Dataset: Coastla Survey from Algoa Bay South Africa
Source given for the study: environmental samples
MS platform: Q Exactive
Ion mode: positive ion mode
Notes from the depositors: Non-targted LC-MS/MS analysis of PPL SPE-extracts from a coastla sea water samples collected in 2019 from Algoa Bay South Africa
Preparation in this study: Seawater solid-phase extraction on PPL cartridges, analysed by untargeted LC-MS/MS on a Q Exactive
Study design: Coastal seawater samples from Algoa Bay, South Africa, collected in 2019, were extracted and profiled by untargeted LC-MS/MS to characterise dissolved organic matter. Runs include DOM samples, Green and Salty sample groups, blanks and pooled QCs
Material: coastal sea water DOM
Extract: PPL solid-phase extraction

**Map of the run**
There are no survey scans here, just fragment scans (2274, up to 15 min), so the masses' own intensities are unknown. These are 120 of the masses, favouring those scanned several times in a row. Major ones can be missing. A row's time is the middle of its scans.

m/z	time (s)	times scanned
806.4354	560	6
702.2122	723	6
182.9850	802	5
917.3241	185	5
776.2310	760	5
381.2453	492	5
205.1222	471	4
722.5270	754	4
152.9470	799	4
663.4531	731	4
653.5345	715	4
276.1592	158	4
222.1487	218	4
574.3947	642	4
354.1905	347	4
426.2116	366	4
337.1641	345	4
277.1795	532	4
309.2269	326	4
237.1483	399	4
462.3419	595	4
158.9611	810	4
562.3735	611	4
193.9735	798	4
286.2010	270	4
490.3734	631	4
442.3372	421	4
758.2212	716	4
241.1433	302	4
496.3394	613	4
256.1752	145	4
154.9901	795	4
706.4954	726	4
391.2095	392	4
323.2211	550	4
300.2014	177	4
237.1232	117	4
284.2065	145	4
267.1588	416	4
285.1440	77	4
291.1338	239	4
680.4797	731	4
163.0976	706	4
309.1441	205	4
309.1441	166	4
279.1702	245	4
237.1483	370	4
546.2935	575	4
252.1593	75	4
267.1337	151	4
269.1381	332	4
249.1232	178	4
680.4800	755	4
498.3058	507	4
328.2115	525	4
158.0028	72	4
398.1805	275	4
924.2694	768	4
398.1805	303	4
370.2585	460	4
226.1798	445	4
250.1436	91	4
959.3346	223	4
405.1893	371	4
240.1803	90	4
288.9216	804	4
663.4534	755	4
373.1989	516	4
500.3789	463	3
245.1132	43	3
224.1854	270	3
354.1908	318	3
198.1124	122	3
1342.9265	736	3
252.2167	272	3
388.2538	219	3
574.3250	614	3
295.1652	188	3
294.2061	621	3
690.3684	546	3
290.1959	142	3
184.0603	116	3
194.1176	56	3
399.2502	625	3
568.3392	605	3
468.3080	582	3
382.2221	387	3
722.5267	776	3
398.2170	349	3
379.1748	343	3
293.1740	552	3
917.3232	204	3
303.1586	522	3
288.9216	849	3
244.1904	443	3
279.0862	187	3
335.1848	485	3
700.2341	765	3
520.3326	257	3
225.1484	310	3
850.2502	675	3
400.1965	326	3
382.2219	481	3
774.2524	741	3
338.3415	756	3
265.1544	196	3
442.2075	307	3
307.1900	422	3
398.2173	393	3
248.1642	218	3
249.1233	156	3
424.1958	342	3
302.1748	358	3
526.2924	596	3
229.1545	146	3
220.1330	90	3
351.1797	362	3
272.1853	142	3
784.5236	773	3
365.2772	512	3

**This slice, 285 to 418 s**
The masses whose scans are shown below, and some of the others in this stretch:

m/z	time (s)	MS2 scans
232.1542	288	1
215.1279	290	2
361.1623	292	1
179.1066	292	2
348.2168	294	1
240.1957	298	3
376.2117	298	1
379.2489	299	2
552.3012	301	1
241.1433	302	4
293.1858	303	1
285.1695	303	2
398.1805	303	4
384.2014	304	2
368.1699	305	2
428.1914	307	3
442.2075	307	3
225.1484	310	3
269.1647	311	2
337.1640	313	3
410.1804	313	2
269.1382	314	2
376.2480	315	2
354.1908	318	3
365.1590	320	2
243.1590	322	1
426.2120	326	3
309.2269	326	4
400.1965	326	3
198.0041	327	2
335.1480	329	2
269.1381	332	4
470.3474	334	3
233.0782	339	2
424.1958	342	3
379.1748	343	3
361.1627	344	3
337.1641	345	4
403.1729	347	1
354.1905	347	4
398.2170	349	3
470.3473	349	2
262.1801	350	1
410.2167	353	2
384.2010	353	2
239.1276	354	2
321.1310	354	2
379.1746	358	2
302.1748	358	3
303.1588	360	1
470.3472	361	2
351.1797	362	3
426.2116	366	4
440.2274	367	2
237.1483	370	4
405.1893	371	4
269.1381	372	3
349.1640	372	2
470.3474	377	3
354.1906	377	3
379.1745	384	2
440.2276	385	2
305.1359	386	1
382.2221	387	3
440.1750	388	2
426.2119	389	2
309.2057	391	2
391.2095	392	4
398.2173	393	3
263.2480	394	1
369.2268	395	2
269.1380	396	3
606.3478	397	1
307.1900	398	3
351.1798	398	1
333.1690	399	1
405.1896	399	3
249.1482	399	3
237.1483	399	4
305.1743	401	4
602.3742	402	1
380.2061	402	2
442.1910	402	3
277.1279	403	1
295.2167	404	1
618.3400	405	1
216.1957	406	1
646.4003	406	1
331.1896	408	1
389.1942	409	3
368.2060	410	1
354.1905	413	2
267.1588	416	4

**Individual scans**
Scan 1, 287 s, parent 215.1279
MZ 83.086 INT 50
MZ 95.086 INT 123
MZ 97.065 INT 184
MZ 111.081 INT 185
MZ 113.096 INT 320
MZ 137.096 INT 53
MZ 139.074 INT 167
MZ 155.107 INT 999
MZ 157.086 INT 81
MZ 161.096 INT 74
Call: Ion formula C11H19O4+; adduct and structure open. Estimated probability 1.00. Likely class: Keto acids and derivatives.
Peak formulas, by exact mass: 83.086 C6H11+ loss of C5H8O4; 95.086 C7H11+ loss of C4H8O4; 97.065 C6H9O+ loss of C5H10O3; 111.081 C7H11O+ loss of C4H8O3; 113.096 C7H13O+ loss of C4H6O3; 137.096 C9H13O+ loss of C2H6O3; 155.107 C9H15O2+ loss of C2H4O2; 157.086 C8H13O3+ loss of C3H6O; 161.096 C11H13O+ loss of 3 H2O

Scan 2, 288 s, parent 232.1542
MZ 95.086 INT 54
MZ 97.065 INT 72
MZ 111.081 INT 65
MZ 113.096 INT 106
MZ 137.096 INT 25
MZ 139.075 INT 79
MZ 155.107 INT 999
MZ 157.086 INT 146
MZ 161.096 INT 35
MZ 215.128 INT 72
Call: Ion formula C11H22NO4+; adduct and structure open. Estimated probability 1.00.
Peak formulas, by exact mass: 95.086 C7H11+ loss of C4H11NO4; 97.065 C6H9O+ loss of C5H13NO3; 111.081 C7H11O+ loss of C4H11NO3; 113.096 C7H13O+ loss of C4H9NO3; 139.075 C8H11O2+; 155.107 C9H15O2+ loss of C2H7NO2; 157.086 C8H13O3+ loss of C3H9NO; 215.128 C11H19O4+ loss of NH3

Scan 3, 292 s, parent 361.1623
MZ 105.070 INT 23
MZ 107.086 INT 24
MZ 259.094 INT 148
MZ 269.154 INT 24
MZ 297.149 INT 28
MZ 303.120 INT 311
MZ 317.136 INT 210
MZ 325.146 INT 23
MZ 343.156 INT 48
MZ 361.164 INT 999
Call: Ion formula C18H26NaO6+; adduct and structure open. This ion alone may not settle the call. Estimated probability 0.94.
Peak formulas, by exact mass: 105.070 C8H9+; 107.086 C8H11+; 259.094 C13H16NaO4+ loss of C5H10O2; 269.154 C18H21O2+; 303.120 C15H20NaO5+ loss of C3H6O; 317.136 C16H22NaO5+ loss of C2H4O; 361.164 precursor

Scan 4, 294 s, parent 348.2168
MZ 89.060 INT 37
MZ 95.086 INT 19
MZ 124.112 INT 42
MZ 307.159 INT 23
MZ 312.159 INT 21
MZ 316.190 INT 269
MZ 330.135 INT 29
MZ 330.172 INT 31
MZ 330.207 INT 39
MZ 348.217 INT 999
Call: C20H30NO4+; most likely C20H29NO4 as [M+H]+. No structure assigned. Estimated probability 0.71.
Peak formulas, by exact mass: 95.086 C7H11+; 124.112 C8H14N+; 316.190 C19H26NO3+ loss of CH4O; 330.207 C20H28NO3+ loss of H2O; 348.217 precursor

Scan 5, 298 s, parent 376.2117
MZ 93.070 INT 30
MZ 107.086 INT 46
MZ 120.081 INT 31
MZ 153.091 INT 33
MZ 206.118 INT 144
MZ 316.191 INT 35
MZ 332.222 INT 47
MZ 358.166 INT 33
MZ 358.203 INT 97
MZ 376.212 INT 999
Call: C21H30NO5+; most likely C21H29NO5 as [M+H]+. No structure assigned. Estimated probability 0.82.
Possible structures for C21H29NO5 [M+H]+ (probability): 26% CCC1C2C(CCCN3C(C4CCC(=O)O4)CCC23)OC12C=C(C)C(=O)O2; 74% not listed
Peak formulas, by exact mass: 93.070 C7H9+; 107.086 C8H11+; 120.081 C8H10N+; 153.091 C9H13O2+; 206.118 C12H16NO2+ loss of C9H14O3; 316.191 C19H26NO3+ loss of C2H4O2; 332.222 C20H30NO3+ loss of CO2; 358.203 C21H28NO4+ loss of H2O; 376.212 precursor

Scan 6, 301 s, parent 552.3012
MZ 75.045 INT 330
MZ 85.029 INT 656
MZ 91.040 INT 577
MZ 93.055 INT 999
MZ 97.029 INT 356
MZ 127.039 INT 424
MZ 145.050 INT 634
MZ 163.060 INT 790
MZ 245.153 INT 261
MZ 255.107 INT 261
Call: C25H46NO12+; most likely C25H42O12 as [M+NH4]+. No structure assigned. Estimated probability 0.98.
Peak formulas, by exact mass: 75.045 C3H7O2+; 85.029 C4H5O2+; 91.040 C3H7O3+; 93.055 C3H9O3+; 97.029 C5H5O2+; 127.039 C6H7O3+; 145.050 C6H9O4+; 163.060 C6H11O5+; 245.153 C16H21O2+; 255.107 C9H19O8+

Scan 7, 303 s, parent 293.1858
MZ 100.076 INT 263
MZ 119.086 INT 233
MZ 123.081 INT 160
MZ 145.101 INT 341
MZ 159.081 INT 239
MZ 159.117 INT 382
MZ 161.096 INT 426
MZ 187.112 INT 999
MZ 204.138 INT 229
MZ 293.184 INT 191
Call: Best ion formula, uncertain: C16H25N2O3+. Estimated probability 0.82.
Peak formulas, by exact mass: 100.076 C5H10NO+ loss of C11H15NO2; 119.086 C9H11+ loss of C7H14N2O3; 123.081 C8H11O+ loss of C8H14N2O2; 145.101 C11H13+ loss of C5H12N2O3; 159.081 C11H11O+ loss of C5H14N2O2; 159.117 C12H15+ loss of C4H10N2O3; 161.096 C11H13O+ loss of C5H12N2O2; 187.112 C13H15O+ loss of C3H10N2O2; 204.138 C13H18NO+ loss of C3H7NO2; 293.184 precursor

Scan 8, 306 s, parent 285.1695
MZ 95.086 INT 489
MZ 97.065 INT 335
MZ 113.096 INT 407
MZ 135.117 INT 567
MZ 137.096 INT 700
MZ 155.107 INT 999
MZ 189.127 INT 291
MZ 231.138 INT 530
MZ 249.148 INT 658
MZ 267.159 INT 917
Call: C15H25O5+; most likely C15H24O5 as [M+H]+. No structure assigned. Estimated probability 0.87.
Peak formulas, by exact mass: 95.086 C7H11+ loss of C8H14O5; 97.065 C6H9O+ loss of C9H16O4; 113.096 C7H13O+ loss of C8H12O4; 135.117 C10H15+ loss of C5H10O5; 137.096 C9H13O+ loss of C6H12O4; 155.107 C9H15O2+ loss of C6H10O3; 189.127 C13H17O+; 231.138 C15H19O2+ loss of 3 H2O; 249.148 C15H21O3+ loss of 2 H2O; 267.159 C15H23O4+ loss of H2O

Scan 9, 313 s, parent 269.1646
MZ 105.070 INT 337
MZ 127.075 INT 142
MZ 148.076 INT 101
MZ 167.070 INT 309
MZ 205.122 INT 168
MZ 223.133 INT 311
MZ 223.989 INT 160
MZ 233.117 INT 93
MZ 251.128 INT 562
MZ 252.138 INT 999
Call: C17H21N2O+; most likely C17H20N2O as [M+H]+. No structure assigned.

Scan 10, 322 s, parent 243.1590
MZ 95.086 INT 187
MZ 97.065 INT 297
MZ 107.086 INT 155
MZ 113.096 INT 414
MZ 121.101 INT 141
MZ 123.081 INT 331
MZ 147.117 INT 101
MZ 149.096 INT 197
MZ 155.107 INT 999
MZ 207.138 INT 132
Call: C13H23O4+; most likely C13H22O4 as [M+H]+. No structure assigned. Estimated probability 0.94.
Peak formulas, by exact mass: 95.086 C7H11+ loss of C6H12O4; 97.065 C6H9O+ loss of C7H14O3; 107.086 C8H11+ loss of C5H12O4; 113.096 C7H13O+ loss of C6H10O3; 121.101 C9H13+ loss of C4H10O4; 123.081 C8H11O+ loss of C5H12O3; 147.117 C11H15+; 149.096 C10H13O+; 155.107 C9H15O2+ loss of C4H8O2; 207.138 C13H19O2+ loss of 2 H2O

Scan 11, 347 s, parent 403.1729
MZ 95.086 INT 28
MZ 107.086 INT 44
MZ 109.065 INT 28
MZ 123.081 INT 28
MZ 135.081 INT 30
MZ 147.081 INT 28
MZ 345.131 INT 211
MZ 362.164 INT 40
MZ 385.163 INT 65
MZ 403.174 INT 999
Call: C20H28NaO7+; most likely C20H28O7 as [M+Na]+. No structure assigned. Estimated probability 0.90.
Peak formulas, by exact mass: 95.086 C7H11+; 107.086 C8H11+; 109.065 C7H9O+; 123.081 C8H11O+; 135.081 C9H11O+; 147.081 C10H11O+; 345.131 C17H22NaO6+ loss of C3H6O; 385.163 C20H26NaO6+ loss of H2O; 403.174 precursor

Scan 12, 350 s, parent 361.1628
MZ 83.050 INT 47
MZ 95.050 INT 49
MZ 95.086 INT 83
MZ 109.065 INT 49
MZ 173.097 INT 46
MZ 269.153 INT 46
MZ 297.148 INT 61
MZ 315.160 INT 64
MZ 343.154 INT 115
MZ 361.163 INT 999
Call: Best ion formula, uncertain: C18H26NaO6+. Estimated probability 0.61.
Peak formulas, by exact mass: 83.050 C5H7O+; 95.050 C6H7O+; 95.086 C7H11+; 109.065 C7H9O+; 173.097 C12H13O+ loss of C6H13NaO5; 269.153 C18H21O2+; 361.163 precursor

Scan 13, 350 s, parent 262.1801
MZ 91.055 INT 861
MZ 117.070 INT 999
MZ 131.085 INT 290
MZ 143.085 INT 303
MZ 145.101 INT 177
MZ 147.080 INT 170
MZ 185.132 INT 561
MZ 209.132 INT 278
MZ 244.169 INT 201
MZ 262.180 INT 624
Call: Ion formula C16H24NO2+; adduct and structure open. Estimated probability 1.00.
Peak formulas, by exact mass: 91.055 C7H7+ loss of C9H17NO2; 117.070 C9H9+ loss of C7H15NO2; 131.085 C10H11+ loss of C6H13NO2; 143.085 C11H11+ loss of C5H13NO2; 145.101 C11H13+ loss of C5H11NO2; 147.080 C10H11O+ loss of C6H13NO; 185.132 C14H17+ loss of C2H7NO2; 209.132 C16H17+ loss of 2 H2O + NH3; 244.169 C16H22NO+ loss of H2O; 262.180 precursor

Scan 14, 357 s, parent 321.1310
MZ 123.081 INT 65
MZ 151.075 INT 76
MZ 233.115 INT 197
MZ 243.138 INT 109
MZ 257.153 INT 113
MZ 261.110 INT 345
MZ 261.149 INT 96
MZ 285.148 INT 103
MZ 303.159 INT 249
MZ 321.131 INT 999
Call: C15H22NaO6+; most likely C15H22O6 as [M+Na]+. No structure assigned. Estimated probability 0.91.
Peak formulas, by exact mass: 123.081 C8H11O+ loss of C7H11NaO5; 151.075 C9H11O2+ loss of C6H11NaO4; 233.115 C12H18NaO3+ loss of C3H4O3; 261.110 C13H18NaO4+ loss of C2H4O2; 321.131 precursor

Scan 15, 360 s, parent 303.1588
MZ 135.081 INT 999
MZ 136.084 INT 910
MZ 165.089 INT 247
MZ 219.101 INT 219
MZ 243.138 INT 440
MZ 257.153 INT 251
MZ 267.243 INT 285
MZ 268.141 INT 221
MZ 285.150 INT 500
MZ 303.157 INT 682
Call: Neutral losses: H2O to 285.150, C2H4O2 to 243.138. By mass alone: 135.081 C9H11O+.

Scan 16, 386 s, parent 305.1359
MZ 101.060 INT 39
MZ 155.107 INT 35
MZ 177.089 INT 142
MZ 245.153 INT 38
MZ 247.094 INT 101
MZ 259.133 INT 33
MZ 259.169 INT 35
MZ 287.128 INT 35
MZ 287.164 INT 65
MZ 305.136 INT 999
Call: C15H22NaO5+; most likely C15H22O5 as [M+Na]+. No structure assigned. Estimated probability 0.95.
Peak formulas, by exact mass: 101.060 C5H9O2+; 155.107 C9H15O2+ loss of C6H7NaO3; 177.089 C9H14NaO2+ loss of C6H8O3; 247.094 C12H16NaO4+ loss of C3H6O; 305.136 precursor

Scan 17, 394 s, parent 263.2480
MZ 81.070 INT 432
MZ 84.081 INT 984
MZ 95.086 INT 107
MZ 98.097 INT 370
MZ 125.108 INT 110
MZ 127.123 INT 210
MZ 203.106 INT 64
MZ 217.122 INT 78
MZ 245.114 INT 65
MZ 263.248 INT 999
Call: Ion formula C17H31N2+; adduct and structure open. Estimated probability 0.99.
Peak formulas, by exact mass: 81.070 C6H9+ loss of C11H22N2; 84.081 C5H10N+ loss of C12H21N; 95.086 C7H11+ loss of C10H20N2; 98.097 C6H12N+ loss of C11H19N; 125.108 C7H13N2+ loss of C10H18; 127.123 C7H15N2+ loss of C10H16; 263.248 precursor

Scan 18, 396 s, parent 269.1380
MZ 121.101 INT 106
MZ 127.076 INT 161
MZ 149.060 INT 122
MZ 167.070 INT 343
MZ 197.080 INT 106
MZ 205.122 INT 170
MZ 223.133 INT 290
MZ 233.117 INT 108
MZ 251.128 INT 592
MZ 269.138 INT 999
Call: Ion formula C14H21O5+; adduct and structure open. Estimated probability 1.00.
Peak formulas, by exact mass: 121.101 C9H13+ loss of C5H8O5; 127.076 C7H11O2+ loss of C7H10O3; 149.060 C9H9O2+ loss of C5H12O3; 167.070 C9H11O3+ loss of C5H10O2; 197.080 C10H13O4+ loss of C4H8O; 205.122 C13H17O2+ loss of CH2O2 + H2O; 223.133 C13H19O3+ loss of CH2O2; 233.117 C14H17O3+ loss of 2 H2O; 251.128 C14H19O4+ loss of H2O; 269.138 precursor

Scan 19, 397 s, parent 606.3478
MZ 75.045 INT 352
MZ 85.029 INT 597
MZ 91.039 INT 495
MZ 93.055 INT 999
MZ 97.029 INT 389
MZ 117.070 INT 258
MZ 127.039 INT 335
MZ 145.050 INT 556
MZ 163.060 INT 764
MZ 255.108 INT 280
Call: C29H52NO12+; most likely C29H48O12 as [M+NH4]+. No structure assigned. Estimated probability 0.77.
Peak formulas, by exact mass: 75.045 C3H7O2+; 85.029 C4H5O2+; 91.039 C3H7O3+; 93.055 C3H9O3+; 97.029 C5H5O2+; 117.070 C9H9+; 127.039 C6H7O3+; 145.050 C6H9O4+; 163.060 C6H11O5+; 255.108 C9H19O8+

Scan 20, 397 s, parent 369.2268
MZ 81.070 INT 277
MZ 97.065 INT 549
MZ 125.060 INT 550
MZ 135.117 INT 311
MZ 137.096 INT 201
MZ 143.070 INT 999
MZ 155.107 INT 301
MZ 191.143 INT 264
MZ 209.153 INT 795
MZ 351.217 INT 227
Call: Ion formula C20H33O6+; adduct and structure open. Estimated probability 1.00.
Peak formulas, by exact mass: 81.070 C6H9+; 97.065 C6H9O+; 125.060 C7H9O2+; 135.117 C10H15+; 137.096 C9H13O+; 143.070 C7H11O3+; 155.107 C9H15O2+; 191.143 C13H19O+ loss of C7H14O5; 209.153 C13H21O2+ loss of C7H12O4; 351.217 C20H31O5+ loss of H2O

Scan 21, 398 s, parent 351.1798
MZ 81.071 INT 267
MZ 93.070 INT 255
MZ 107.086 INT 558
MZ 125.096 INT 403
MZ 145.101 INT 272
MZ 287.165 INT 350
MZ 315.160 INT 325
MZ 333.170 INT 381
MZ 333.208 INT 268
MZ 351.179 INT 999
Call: C19H27O6+; most likely C19H26O6 as [M+H]+. No structure assigned. Estimated probability 0.86.
Peak formulas, by exact mass: 81.071 C6H9+; 93.070 C7H9+; 107.086 C8H11+; 125.096 C8H13O+; 145.101 C11H13+; 287.165 C18H23O3+ loss of CH2O2 + H2O; 315.160 C19H23O4+ loss of 2 H2O; 333.170 C19H25O5+ loss of H2O; 351.179 precursor

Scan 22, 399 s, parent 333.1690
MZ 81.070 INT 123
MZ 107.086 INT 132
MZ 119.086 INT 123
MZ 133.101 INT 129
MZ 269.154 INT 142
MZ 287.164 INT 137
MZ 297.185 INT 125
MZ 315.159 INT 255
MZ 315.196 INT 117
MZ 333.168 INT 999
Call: Comes out with scan 21, and together they fit one molecule, C19H26O6, as [M+H]+ there and [M+H-H2O]+ here. The ion is then C19H25O5+.
Peak formulas, by exact mass: 81.070 C6H9+; 107.086 C8H11+; 119.086 C9H11+; 269.154 C18H21O2+ loss of CH2O2 + H2O; 287.164 C18H23O3+ loss of CH2O2; 315.159 C19H23O4+ loss of H2O; 333.168 precursor

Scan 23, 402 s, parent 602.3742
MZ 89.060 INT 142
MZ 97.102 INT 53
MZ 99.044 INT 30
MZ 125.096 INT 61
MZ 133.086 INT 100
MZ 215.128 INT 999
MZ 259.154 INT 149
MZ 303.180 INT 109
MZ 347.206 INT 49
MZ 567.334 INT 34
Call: C27H56NO13+; most likely C27H52O13 as [M+NH4]+. No structure assigned. Estimated probability 0.98.
Possible structures for C27H52O13 [M+NH4]+ (probability): 15% O=C(O)CCCCCCCC(=O)OCCOCCOCCOCCOCCOCCOCCOCCOCCO (in silico); 7% O=C(CCCCCCCC(=O)OCCOCCOCCOCCOCCO)OCCOCCOCCOCCO (in silico); 78% not listed
Peak formulas, by exact mass: 89.060 C4H9O2+; 97.102 C7H13+; 125.096 C8H13O+; 215.128 C11H19O4+; 259.154 C13H23O5+; 303.180 C15H27O6+

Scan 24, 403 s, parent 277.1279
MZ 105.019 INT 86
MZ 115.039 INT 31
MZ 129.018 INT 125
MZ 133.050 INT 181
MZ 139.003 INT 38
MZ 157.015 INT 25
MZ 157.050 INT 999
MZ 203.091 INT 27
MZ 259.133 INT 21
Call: Triethyl citrate, C12H20O7, [M+H]+, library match (level 2). SMILES CCOC(=O)C(O)(CC(=O)OCC)CC(=O)OCC Stereochemistry is not determined. Compound class: Carboxylic acids and derivatives.
Peak formulas, by exact mass: 105.019 C3H5O4+ loss of C9H16O3; 115.039 C5H7O3+ loss of C7H14O4; 129.018 C5H5O4+ loss of C7H16O3; 133.050 C5H9O4+ loss of C7H12O3; 157.050 C7H9O4+ loss of C5H12O3; 203.091 C9H15O5+ loss of C3H6O2

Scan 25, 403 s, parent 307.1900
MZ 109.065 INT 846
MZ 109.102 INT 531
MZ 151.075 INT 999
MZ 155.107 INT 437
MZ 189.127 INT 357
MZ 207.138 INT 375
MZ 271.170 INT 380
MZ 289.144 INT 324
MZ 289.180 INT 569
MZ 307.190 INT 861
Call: Ion formula C18H27O4+; adduct and structure open. Estimated probability 0.99.
Peak formulas, by exact mass: 109.065 C7H9O+ loss of C11H18O3; 109.102 C8H13+ loss of C10H14O4; 151.075 C9H11O2+ loss of C9H16O2; 155.107 C9H15O2+ loss of C9H12O2; 189.127 C13H17O+ loss of C5H10O3; 207.138 C13H19O2+ loss of C5H8O2; 271.170 C18H23O2+ loss of 2 H2O; 289.180 C18H25O3+ loss of H2O; 307.190 precursor

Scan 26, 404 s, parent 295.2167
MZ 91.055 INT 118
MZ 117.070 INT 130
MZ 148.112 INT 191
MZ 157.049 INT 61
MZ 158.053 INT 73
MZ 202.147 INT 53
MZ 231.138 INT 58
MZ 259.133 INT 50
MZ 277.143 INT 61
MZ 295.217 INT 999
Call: Ion formula C20H27N2+; adduct and structure open. Estimated probability 0.99.
Peak formulas, by exact mass: 91.055 C7H7+; 117.070 C9H9+ loss of C11H18N2; 148.112 C10H14N+ loss of C10H13N; 202.147 C13H18N2+•; 295.217 precursor

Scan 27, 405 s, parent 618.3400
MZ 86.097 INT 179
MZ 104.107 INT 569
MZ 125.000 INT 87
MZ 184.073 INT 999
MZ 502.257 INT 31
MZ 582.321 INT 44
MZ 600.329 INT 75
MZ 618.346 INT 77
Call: C30H53NO10P+; most likely C30H52NO10P as [M+H]+. No structure assigned. Estimated probability 0.74. Likely class: Glycerophospholipids.
Peak formulas, by exact mass: 86.097 C5H12N+; 104.107 C5H14NO+; 125.000 C2H6O4P+; 184.073 C5H15NO4P+; 582.321 C30H49NO8P+ loss of 2 H2O; 600.329 C30H51NO9P+ loss of H2O; 618.346 precursor

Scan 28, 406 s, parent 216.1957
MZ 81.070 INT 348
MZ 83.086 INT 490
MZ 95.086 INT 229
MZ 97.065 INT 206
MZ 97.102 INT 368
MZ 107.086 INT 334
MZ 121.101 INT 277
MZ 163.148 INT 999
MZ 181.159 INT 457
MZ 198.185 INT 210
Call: Ion formula C12H26NO2+; adduct and structure open. Estimated probability 1.00.
Peak formulas, by exact mass: 81.070 C6H9+; 83.086 C6H11+ loss of C6H15NO2; 95.086 C7H11+; 97.065 C6H9O+; 97.102 C7H13+ loss of C5H13NO2; 107.086 C8H11+; 121.101 C9H13+; 163.148 C12H19+ loss of 2 H2O + NH3; 181.159 C12H21O+ loss of H2O + NH3; 198.185 C12H24NO+ loss of H2O

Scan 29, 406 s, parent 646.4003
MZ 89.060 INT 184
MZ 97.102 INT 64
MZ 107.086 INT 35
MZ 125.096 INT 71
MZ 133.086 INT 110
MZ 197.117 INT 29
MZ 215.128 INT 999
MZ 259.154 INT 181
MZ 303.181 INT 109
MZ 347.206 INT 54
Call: C29H60NO14+; most likely C29H56O14 as [M+NH4]+. No structure assigned. Estimated probability 0.99.
Possible structures for C29H56O14 [M+NH4]+ (probability): 16% O=C(O)CCCCCCCC(=O)OCCOCCOCCOCCOCCOCCOCCOCCOCCOCCO (in silico); 84% not listed
Peak formulas, by exact mass: 89.060 C4H9O2+; 97.102 C7H13+; 125.096 C8H13O+; 215.128 C11H19O4+; 259.154 C13H23O5+; 303.181 C15H27O6+

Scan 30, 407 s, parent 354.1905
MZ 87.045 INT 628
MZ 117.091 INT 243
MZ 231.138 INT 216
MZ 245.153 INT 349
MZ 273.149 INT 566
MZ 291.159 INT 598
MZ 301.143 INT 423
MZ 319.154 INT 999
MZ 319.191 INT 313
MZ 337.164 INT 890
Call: C18H28NO6+; most likely C18H24O6 as [M+NH4]+. No structure assigned. Estimated probability 0.96.
Peak formulas, by exact mass: 87.045 C4H7O2+; 117.091 C6H13O2+; 231.138 C15H19O2+ loss of C3H9NO4; 273.149 C17H21O3+; 291.159 C17H23O4+ loss of CH5NO2; 301.143 C18H21O4+ loss of 2 H2O + NH3; 319.154 C18H23O5+ loss of H2O + NH3

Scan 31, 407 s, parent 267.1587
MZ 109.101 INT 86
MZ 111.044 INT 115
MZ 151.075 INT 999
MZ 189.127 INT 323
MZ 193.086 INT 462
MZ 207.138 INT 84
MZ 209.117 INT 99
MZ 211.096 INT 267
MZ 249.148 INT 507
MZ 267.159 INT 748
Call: C15H23O4+; most likely C15H22O4 as [M+H]+. No structure assigned. Estimated probability 0.79.
Peak formulas, by exact mass: 109.101 C8H13+ loss of C7H10O4; 111.044 C6H7O2+ loss of C9H16O2; 151.075 C9H11O2+ loss of C6H12O2; 189.127 C13H17O+ loss of C2H6O3; 193.086 C11H13O3+ loss of C4H10O; 207.138 C13H19O2+ loss of C2H4O2; 209.117 C12H17O3+ loss of C3H6O; 211.096 C11H15O4+ loss of C4H8; 249.148 C15H21O3+ loss of H2O; 267.159 precursor

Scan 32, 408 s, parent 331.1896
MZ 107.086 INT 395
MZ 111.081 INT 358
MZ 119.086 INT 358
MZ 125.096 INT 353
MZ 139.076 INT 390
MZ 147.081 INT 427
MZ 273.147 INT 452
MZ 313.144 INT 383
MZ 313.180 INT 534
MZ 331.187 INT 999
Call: Ion formula C20H27O4+; adduct and structure open. Estimated probability 0.98.
Possible structures for C20H26O4 [M+H]+ (probability): 7% CC(C=CC1C(C)C(=O)C(=O)CC1(C)C)=CC=CC(C)=CC(=O)O; 4% 4-oxo-16-hydroxyretinoic acid, CC(C=CC1=C(C)C(=O)CCC1(C)CO)=CC=CC(C)=CC(=O)O; 89% not listed
Peak formulas, by exact mass: 107.086 C8H11+; 111.081 C7H11O+; 119.086 C9H11+; 125.096 C8H13O+; 139.076 C8H11O2+ loss of C12H16O2; 147.081 C10H11O+ loss of C10H16O3; 313.180 C20H25O3+ loss of H2O; 331.187 precursor

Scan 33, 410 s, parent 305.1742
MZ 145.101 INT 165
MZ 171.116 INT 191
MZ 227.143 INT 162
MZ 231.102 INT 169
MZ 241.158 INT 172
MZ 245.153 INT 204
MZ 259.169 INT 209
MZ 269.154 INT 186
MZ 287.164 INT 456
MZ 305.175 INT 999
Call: Ion formula C18H25O4+; adduct and structure open. Estimated probability 1.00.
Peak formulas, by exact mass: 145.101 C11H13+ loss of C7H12O4; 171.116 C13H15+ loss of C5H10O4; 227.143 C16H19O+ loss of C2H6O3; 231.102 C14H15O3+ loss of C4H10O; 241.158 C17H21O+ loss of CH2O2 + H2O; 259.169 C17H23O2+ loss of CH2O2; 269.154 C18H21O2+ loss of 2 H2O; 287.164 C18H23O3+ loss of H2O; 305.175 precursor

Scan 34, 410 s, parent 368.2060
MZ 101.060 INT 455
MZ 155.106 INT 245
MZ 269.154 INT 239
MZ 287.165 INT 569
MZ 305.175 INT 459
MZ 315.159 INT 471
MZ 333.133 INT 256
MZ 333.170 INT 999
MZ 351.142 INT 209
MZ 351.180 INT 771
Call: C19H30NO6+; most likely C19H26O6 as [M+NH4]+. No structure assigned. Estimated probability 0.95.
Peak formulas, by exact mass: 101.060 C5H9O2+; 155.106 C9H15O2+; 269.154 C18H21O2+; 287.165 C18H23O3+; 305.175 C18H25O4+ loss of CH5NO2; 315.159 C19H23O4+ loss of 2 H2O + NH3; 333.170 C19H25O5+ loss of H2O + NH3; 351.180 C19H27O6+ loss of NH3

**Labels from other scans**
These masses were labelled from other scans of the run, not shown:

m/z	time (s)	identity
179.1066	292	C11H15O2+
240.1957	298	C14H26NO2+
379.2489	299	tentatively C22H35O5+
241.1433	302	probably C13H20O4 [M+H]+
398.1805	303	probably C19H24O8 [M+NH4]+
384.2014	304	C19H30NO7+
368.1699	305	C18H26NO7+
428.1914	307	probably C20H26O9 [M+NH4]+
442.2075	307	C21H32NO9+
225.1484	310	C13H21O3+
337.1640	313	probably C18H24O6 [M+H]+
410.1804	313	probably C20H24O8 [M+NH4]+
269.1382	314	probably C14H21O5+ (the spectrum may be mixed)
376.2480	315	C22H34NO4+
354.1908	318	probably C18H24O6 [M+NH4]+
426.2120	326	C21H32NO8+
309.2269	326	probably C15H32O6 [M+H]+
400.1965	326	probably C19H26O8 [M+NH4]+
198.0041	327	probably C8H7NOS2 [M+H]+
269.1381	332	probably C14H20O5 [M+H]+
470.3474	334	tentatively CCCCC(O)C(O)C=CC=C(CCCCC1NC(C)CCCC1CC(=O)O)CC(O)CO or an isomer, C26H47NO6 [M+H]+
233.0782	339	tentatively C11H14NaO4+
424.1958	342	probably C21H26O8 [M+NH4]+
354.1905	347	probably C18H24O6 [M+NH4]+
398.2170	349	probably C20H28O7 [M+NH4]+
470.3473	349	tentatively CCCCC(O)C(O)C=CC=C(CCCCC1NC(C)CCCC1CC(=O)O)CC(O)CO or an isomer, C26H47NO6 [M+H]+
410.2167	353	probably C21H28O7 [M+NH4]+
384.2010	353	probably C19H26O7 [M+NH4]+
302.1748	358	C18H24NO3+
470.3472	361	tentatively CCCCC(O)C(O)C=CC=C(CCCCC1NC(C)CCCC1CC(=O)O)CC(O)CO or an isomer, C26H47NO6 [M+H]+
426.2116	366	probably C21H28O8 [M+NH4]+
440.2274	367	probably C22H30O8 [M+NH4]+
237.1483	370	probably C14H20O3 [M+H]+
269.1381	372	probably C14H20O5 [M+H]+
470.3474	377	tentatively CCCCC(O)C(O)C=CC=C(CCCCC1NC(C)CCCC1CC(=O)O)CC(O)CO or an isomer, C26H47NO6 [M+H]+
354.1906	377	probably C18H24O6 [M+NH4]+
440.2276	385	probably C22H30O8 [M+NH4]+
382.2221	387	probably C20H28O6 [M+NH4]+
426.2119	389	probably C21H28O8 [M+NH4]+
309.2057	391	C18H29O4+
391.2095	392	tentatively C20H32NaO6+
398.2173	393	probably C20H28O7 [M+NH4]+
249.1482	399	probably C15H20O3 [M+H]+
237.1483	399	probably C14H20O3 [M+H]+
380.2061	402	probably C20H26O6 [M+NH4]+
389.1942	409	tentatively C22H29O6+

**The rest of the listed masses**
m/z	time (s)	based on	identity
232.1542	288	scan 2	C11H22NO4+
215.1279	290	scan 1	C11H19O4+
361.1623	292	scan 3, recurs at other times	probably C18H26NaO6+ (perhaps background, or a peak's tail)
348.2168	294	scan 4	probably C20H29NO4 [M+H]+
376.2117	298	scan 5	probably C21H29NO5 [M+H]+
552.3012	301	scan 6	probably C25H42O12 [M+NH4]+
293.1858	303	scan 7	tentatively C16H25N2O3+
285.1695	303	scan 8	probably C15H24O5 [M+H]+
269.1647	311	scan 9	probably C17H20N2O [M+H]+
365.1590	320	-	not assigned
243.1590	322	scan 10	probably C13H22O4 [M+H]+
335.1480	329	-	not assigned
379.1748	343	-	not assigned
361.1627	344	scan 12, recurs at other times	tentatively C18H26NaO6+ (perhaps background, or a peak's tail)
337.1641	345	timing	probably [M+H]+ of the molecule that gives 354.1905 (C18H24O6)
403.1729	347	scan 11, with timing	probably [M+Na]+ of the molecule that gives 398.2170 (C20H28O7)
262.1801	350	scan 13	C16H24NO2+
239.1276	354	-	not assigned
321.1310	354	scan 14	probably C15H22O6 [M+Na]+
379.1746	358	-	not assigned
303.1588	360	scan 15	not assigned
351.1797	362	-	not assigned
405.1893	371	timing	probably [M+H-H2O]+ of the molecule that gives 440.2274 (C22H30O8)
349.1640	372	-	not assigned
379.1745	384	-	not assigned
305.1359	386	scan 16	probably C15H22O5 [M+Na]+
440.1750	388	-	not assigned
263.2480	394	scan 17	C17H31N2+
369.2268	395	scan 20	C20H33O6+
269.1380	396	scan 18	C14H21O5+
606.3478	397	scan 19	probably C29H48O12 [M+NH4]+
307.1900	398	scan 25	C18H27O4+
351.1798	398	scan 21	probably C19H26O6 [M+H]+
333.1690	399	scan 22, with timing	probably [M+H-H2O]+ of the molecule that gives 351.1798 (C19H26O6)
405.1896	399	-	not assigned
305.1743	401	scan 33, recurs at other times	C18H25O4+ (perhaps background, or a peak's tail)
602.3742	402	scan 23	probably C27H52O13 [M+NH4]+
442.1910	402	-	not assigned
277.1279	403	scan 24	putatively Triethyl citrate, C12H20O7 [M+H]+, usually a lab contaminant
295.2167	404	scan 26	C20H27N2+
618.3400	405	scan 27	probably C30H52NO10P [M+H]+
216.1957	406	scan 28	C12H26NO2+
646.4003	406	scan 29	probably C29H56O14 [M+NH4]+
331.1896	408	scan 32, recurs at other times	C20H27O4+ (perhaps background, or a peak's tail)
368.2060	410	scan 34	probably C19H26O6 [M+NH4]+
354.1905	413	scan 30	probably C18H24O6 [M+NH4]+
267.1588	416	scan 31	probably C15H22O4 [M+H]+

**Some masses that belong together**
- At 347 s, 2 masses probably come from one molecule, C18H24O6: 354.1905 [M+NH4]+ and 337.1641 [M+H]+.
- At 349 s, 2 masses probably come from one molecule, C20H28O7: 398.2170 [M+NH4]+ and 403.1729 [M+Na]+.
- At 367 s, 2 masses probably come from one molecule, C22H30O8: 440.2274 [M+NH4]+ and 405.1893 [M+H-H2O]+.
- At 398 s, 2 masses probably come from one molecule, C19H26O6: 351.1798 [M+H]+ and 333.1690 [M+H-H2O]+.